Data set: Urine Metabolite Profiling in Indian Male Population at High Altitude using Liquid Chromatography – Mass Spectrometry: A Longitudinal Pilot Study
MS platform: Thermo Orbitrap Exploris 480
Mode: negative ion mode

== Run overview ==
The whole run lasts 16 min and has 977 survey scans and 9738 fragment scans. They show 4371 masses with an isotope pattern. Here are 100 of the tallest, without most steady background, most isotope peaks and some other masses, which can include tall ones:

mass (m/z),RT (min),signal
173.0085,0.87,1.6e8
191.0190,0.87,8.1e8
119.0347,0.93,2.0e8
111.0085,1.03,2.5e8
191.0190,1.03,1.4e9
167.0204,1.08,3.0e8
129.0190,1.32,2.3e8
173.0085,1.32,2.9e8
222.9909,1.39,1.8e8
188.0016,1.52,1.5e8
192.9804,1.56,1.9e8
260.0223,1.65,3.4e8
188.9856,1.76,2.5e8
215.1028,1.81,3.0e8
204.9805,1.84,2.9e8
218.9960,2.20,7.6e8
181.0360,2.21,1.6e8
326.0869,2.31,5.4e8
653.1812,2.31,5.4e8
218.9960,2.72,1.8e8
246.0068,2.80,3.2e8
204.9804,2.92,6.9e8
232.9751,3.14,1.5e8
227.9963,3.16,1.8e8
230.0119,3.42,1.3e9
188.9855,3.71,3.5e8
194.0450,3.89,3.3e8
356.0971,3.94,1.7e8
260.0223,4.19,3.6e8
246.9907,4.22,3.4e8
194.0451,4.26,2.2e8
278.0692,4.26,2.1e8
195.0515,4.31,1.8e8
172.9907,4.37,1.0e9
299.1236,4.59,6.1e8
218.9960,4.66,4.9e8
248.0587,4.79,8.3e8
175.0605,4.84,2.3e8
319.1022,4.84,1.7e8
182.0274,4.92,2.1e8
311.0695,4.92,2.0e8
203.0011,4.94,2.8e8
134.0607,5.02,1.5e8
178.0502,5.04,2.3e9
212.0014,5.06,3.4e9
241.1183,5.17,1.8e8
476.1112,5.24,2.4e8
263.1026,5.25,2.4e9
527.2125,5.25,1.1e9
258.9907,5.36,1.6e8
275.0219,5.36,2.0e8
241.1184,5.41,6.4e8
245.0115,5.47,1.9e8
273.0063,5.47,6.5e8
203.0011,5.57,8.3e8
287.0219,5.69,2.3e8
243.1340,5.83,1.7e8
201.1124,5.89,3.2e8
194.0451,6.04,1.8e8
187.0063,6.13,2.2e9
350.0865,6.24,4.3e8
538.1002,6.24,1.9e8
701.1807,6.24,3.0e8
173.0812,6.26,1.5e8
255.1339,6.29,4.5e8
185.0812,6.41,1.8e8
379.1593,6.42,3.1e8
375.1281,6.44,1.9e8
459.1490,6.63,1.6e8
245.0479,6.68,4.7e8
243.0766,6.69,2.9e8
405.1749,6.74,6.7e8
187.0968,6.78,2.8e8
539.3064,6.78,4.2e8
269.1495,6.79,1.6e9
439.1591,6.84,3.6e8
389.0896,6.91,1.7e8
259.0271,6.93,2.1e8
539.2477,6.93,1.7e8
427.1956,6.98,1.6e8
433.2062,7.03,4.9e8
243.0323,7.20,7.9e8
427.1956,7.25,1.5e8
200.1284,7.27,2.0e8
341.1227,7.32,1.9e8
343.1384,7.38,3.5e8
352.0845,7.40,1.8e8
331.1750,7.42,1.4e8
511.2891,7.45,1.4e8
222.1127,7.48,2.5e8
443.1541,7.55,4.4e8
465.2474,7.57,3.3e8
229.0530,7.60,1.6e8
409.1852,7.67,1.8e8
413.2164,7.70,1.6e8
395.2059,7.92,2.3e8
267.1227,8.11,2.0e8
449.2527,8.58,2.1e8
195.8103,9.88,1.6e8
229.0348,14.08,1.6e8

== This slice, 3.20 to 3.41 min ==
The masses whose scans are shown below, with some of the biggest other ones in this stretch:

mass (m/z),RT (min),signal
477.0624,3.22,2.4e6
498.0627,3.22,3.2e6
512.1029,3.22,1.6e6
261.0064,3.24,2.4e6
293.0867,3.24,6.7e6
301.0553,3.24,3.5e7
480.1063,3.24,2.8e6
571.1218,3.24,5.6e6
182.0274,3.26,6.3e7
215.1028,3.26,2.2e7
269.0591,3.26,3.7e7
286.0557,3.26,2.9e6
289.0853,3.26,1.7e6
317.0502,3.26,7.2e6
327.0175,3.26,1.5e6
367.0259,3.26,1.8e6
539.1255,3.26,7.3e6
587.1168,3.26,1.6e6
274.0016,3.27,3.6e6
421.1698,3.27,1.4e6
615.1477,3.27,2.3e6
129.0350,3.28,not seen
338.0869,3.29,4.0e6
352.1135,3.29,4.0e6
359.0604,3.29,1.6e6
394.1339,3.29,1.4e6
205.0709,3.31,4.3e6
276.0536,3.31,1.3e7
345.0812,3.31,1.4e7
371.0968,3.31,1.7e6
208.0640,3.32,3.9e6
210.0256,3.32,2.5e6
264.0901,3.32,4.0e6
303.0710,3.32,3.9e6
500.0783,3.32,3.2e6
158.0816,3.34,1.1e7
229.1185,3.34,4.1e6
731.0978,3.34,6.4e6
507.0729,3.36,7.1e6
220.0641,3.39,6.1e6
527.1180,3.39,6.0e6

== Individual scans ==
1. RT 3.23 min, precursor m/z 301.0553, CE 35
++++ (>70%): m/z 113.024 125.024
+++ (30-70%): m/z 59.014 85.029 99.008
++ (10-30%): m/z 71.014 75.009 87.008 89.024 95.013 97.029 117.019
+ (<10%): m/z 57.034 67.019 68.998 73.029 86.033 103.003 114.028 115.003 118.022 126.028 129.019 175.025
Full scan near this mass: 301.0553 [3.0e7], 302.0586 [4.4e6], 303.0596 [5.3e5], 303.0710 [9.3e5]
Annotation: Fragments: 125.024 C6H5O3-, 113.024 C5H5O3-, 85.029 C4H5O2-. Likely formula C12H14O9 ([M-H]-, ion C12H13O9-). Class: Organooxygen compounds.
Candidates for C12H14O9 [M-H]-, with the chance of each: O=C(O)C1OC(Oc2ccc(O)cc2O)C(O)C(O)C1O, p=0.11 | O=C(O)C1OC(Oc2cc(O)cc(O)c2)C(O)C(O)C1O, p=0.08 | Cc1occc(=O)c1OC1OC(C(=O)O)C(O)C(O)C1O (in silico), p=0.03 | none of these, p=0.78

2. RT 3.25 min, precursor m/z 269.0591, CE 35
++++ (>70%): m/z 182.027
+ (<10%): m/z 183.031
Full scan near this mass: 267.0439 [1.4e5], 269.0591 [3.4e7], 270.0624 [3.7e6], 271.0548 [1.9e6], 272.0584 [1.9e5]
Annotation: Likely formula C11H14N2O4S ([M-H]-, ion C11H13N2O4S-). Class: Carboxylic acids and derivatives.
Candidates for C11H14N2O4S [M-H]-, with the chance of each: 3-(Cystein-S-yl)paracetamol, CC(=O)Nc1ccc(O)c(SCC(N)C(=O)O)c1, p=0.46 | CC(=O)Nc1ccc(O)cc1SCC(N)C(=O)O, p=0.03 | none of these, p=0.51

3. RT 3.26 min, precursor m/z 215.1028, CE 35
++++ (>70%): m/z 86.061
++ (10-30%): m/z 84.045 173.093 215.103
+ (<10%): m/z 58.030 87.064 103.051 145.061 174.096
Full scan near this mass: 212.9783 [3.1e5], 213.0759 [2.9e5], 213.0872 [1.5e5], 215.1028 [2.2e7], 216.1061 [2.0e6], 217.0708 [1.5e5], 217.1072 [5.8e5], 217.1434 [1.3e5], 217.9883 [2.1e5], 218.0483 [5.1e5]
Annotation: Peaks explained: 173.093 C7H13N2O3-, 86.061 C4H8NO-, 84.045 C4H6NO-. Likely formula C9H16N2O4 ([M-H]-, ion C9H15N2O4-).

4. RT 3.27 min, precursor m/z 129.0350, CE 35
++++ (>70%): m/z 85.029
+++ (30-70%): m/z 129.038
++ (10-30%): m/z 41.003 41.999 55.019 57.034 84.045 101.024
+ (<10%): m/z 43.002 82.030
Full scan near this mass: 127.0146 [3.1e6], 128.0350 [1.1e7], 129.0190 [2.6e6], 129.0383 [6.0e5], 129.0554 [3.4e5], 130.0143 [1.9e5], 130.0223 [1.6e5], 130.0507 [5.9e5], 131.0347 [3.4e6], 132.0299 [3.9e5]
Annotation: Unknown.

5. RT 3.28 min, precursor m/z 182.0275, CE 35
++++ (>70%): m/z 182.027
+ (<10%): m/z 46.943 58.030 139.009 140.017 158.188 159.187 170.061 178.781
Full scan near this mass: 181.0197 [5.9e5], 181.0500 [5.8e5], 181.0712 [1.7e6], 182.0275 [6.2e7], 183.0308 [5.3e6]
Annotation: Elutes with scan 2, which has this ion among its fragments, so it may be a piece formed before the scan. Going by this scan only: Likely formula C8H9NO2S ([M-H]-, ion C8H8NO2S-).
Candidates for C8H9NO2S [M-H]-, with the chance of each: N-(4-hydroxy-3-sulfanylphenyl)acetamide, CC(=O)Nc1ccc(O)c(S)c1, p=0.16 | N-(3-hydroxy-4-sulfanylphenyl)acetamide, CC(=O)Nc1ccc(S)c(O)c1 (in silico), p=0.03 | none of these, p=0.81

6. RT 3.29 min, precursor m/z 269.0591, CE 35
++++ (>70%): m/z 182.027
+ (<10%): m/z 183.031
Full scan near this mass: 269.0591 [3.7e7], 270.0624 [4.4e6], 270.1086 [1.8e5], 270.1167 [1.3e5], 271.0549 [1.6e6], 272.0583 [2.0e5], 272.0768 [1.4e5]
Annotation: Likely formula C11H14N2O4S ([M-H]-, ion C11H13N2O4S-). Class: Carboxylic acids and derivatives.
Candidates for C11H14N2O4S [M-H]-, with the chance of each: 3-(Cystein-S-yl)paracetamol, CC(=O)Nc1ccc(O)c(SCC(N)C(=O)O)c1, p=0.46 | CC(=O)Nc1ccc(O)cc1SCC(N)C(=O)O, p=0.03 | none of these, p=0.51

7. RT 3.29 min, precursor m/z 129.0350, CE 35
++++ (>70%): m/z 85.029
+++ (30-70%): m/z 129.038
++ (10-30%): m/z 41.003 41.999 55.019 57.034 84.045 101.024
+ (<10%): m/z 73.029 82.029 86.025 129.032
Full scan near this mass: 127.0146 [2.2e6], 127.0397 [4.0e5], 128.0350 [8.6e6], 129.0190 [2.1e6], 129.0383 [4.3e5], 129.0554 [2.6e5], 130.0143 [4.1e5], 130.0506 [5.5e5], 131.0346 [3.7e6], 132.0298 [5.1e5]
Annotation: Unassigned.

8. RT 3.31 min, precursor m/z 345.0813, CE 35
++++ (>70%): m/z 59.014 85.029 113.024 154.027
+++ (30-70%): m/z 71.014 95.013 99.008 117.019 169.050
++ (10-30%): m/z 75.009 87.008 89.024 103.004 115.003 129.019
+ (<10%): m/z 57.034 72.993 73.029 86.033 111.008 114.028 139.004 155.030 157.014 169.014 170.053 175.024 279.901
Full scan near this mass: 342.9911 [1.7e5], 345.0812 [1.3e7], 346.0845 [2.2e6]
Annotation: Fragments: 169.050 C8H9O4-, 113.024 C5H5O3-, 99.008 C4H3O3-, 85.029 C4H5O2-, 71.014 C3H3O2-, 59.014 C2H3O2-. Likely formula C14H18O10 ([M-H]-, ion C14H17O10-). Class: Organooxygen compounds.

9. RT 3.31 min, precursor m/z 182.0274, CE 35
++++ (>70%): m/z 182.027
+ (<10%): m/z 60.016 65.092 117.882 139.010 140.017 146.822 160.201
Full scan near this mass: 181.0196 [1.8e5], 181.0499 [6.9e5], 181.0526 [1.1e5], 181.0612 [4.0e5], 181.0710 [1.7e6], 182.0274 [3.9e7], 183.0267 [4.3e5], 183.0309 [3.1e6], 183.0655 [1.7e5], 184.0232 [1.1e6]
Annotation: Appears at about the same time as scan 2, which has this ion among its fragments, so it may be a piece broken off in the ion source. Going by this scan only: Likely formula C8H9NO2S ([M-H]-, ion C8H8NO2S-).
Candidates for C8H9NO2S [M-H]-, with the chance of each: N-(2-hydroxy-4-sulfanylphenyl)acetamide, CC(=O)Nc1ccc(S)cc1O, p=0.12 | none of these, p=0.88

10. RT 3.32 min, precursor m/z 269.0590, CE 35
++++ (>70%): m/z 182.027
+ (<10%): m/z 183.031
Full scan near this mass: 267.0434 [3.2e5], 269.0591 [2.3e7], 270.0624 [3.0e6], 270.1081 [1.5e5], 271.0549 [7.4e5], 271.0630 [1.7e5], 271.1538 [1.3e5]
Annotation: Likely formula C11H14N2O4S ([M-H]-, ion C11H13N2O4S-). Class: Carboxylic acids and derivatives.
Candidates for C11H14N2O4S [M-H]-, with the chance of each: 3-(Cystein-S-yl)paracetamol, CC(=O)Nc1ccc(O)c(SCC(N)C(=O)O)c1, p=0.47 | none of these, p=0.53

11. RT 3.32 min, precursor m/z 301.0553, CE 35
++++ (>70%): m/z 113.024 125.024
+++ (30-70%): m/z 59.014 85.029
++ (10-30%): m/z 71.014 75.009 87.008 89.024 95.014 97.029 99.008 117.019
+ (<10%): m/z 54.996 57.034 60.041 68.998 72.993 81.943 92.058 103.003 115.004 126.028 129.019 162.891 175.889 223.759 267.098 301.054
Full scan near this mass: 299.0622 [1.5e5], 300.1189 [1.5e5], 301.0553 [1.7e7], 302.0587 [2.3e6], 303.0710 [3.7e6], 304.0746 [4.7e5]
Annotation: Assigned product ions: 125.024 C6H5O3-, 113.024 C5H5O3-, 85.029 C4H5O2-, 59.014 C2H3O2-. Likely formula C12H14O9 ([M-H]-, ion C12H13O9-). Class: Organooxygen compounds.
Candidates for C12H14O9 [M-H]-, with the chance of each: O=C(O)C1OC(Oc2ccc(O)cc2O)C(O)C(O)C1O, p=0.11 | O=C(O)C1OC(Oc2cc(O)cc(O)c2)C(O)C(O)C1O, p=0.08 | Cc1occc(=O)c1OC1OC(C(=O)O)C(O)C(O)C1O (in silico), p=0.03 | none of these, p=0.78

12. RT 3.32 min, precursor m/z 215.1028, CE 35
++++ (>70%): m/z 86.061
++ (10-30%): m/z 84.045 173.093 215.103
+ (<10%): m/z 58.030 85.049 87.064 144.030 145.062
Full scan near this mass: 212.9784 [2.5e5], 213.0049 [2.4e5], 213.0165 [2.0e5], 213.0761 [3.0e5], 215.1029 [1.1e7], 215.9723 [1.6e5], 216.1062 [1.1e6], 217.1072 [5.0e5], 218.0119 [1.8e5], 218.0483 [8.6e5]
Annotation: Likely formula C9H16N2O4 ([M-H]-, ion C9H15N2O4-). Class: Carboxylic acids and derivatives.

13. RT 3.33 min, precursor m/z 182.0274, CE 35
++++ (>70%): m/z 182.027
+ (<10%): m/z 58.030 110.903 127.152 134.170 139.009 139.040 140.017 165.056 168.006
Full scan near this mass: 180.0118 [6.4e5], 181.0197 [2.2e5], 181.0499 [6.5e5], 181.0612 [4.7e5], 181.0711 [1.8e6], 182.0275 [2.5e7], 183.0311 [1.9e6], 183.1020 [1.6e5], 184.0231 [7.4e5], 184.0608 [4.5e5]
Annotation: Comes out with scan 2, whose fragments include this mass, so it may be a piece formed before the scan. Without that clue: Likely formula C8H9NO2S ([M-H]-, ion C8H8NO2S-).

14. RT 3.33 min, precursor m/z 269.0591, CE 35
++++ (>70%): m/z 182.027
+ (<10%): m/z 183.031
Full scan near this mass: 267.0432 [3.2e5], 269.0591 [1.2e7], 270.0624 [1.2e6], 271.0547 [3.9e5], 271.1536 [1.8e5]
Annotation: Likely formula C11H14N2O4S ([M-H]-, ion C11H13N2O4S-). Class: Carboxylic acids and derivatives.
Candidates for C11H14N2O4S [M-H]-, with the chance of each: 3-(Cystein-S-yl)paracetamol, CC(=O)Nc1ccc(O)c(SCC(N)C(=O)O)c1, p=0.47 | none of these, p=0.53

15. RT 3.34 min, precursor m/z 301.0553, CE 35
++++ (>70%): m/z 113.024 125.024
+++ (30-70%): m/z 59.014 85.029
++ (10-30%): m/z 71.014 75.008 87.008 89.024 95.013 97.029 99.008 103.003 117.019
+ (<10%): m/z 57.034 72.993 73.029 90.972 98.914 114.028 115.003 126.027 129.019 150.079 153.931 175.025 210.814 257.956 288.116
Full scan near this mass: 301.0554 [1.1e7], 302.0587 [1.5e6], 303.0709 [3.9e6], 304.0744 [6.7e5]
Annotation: Likely formula C12H14O9 ([M-H]-, ion C12H13O9-). Class: Organooxygen compounds.
Candidates for C12H14O9 [M-H]-, with the chance of each: O=C(O)C1OC(Oc2ccc(O)cc2O)C(O)C(O)C1O, p=0.11 | O=C(O)C1OC(Oc2cc(O)cc(O)c2)C(O)C(O)C1O, p=0.08 | Cc1occc(=O)c1OC1OC(C(=O)O)C(O)C(O)C1O (in silico), p=0.03 | none of these, p=0.78

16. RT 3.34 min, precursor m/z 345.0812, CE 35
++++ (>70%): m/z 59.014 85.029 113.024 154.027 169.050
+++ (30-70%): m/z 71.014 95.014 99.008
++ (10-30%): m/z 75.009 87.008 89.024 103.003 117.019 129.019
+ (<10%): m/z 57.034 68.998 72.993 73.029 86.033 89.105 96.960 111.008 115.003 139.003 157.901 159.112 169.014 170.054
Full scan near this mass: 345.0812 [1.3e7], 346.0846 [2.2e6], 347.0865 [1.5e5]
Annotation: Likely formula C14H18O10 ([M-H]-, ion C14H17O10-). Class: Organooxygen compounds.

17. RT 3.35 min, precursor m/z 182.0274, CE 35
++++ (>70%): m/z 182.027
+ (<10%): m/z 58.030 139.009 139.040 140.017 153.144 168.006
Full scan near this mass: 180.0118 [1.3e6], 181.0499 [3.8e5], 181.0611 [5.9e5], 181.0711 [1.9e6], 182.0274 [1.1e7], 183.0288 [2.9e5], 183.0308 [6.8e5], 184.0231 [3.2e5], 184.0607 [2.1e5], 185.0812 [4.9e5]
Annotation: Appears at about the same time as scan 2, whose fragments include this mass, so it may be a piece formed before the scan. Going by this scan only: Fragments: 140.017 C6H6NOS-, 58.030 C2H4NO-. Likely formula C8H9NO2S ([M-H]-, ion C8H8NO2S-).

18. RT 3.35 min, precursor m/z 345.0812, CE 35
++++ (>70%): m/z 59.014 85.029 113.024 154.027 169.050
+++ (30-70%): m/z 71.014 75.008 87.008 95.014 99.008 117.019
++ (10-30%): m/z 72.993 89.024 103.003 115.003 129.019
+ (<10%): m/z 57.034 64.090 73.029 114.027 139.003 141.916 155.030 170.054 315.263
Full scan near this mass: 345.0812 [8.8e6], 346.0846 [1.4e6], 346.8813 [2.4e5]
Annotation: Likely formula C14H18O10 ([M-H]-, ion C14H17O10-). Class: Organooxygen compounds.

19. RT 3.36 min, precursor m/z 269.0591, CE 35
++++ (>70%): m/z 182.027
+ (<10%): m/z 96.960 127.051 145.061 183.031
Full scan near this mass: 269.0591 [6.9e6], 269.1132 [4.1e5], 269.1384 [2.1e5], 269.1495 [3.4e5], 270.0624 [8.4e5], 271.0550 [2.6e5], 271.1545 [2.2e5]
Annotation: Likely formula C11H14N2O4S ([M-H]-, ion C11H13N2O4S-). Class: Carboxylic acids and derivatives.
Candidates for C11H14N2O4S [M-H]-, with the chance of each: 3-(Cystein-S-yl)paracetamol, CC(=O)Nc1ccc(O)c(SCC(N)C(=O)O)c1, p=0.47 | none of these, p=0.53

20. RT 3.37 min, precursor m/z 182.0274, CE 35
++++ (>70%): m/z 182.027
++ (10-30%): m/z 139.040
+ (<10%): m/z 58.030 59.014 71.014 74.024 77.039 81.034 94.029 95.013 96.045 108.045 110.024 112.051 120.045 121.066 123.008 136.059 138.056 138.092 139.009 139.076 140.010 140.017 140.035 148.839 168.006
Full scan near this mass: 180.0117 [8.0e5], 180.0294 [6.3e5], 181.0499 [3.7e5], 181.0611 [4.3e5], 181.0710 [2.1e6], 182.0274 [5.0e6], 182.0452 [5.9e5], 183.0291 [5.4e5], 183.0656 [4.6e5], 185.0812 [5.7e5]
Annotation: Appears at about the same time as scan 2, whose fragments include this mass, so it may be a piece broken off in the ion source. Going by this scan only: Losses from the precursor: C2H2O to 140.017. The ion is C8H8NO2S-. A better scan would help confirm this.

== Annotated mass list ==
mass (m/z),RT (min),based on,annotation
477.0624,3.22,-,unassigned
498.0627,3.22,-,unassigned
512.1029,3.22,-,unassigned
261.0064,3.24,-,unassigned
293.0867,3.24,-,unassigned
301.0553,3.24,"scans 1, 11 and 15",probably C12H14O9 [M-H]-
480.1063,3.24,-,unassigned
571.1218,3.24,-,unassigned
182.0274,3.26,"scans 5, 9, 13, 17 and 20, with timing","C8H8NO2S-, probably an in-source fragment of the molecule that gives 269.0591 (C11H14N2O4S)"
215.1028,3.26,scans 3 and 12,probably C9H16N2O4 [M-H]-
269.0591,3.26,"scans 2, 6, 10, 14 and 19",probably C11H14N2O4S [M-H]-
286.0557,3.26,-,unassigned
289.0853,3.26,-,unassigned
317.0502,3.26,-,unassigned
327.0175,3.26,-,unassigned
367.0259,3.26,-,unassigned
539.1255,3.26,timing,probably [2M-H]- of the molecule that gives 269.0591 (C11H14N2O4S)
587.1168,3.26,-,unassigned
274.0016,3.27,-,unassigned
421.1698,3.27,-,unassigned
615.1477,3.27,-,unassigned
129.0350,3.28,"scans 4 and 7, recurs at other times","unassigned (perhaps background, or a peak's tail)"
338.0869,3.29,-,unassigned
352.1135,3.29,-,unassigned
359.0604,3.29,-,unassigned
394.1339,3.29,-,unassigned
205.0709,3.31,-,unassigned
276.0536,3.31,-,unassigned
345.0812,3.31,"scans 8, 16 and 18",probably C14H18O10 [M-H]-
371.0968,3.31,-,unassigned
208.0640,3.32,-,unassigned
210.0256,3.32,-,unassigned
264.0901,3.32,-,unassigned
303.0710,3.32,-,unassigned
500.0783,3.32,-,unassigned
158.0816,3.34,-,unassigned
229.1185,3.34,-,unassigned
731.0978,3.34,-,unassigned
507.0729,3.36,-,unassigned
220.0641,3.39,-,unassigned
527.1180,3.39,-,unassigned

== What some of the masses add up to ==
- At 3.26 min, 3 masses probably come from one molecule, C11H14N2O4S: 269.0591 [M-H]-, 539.1255 [2M-H]- and 182.0274 fragment.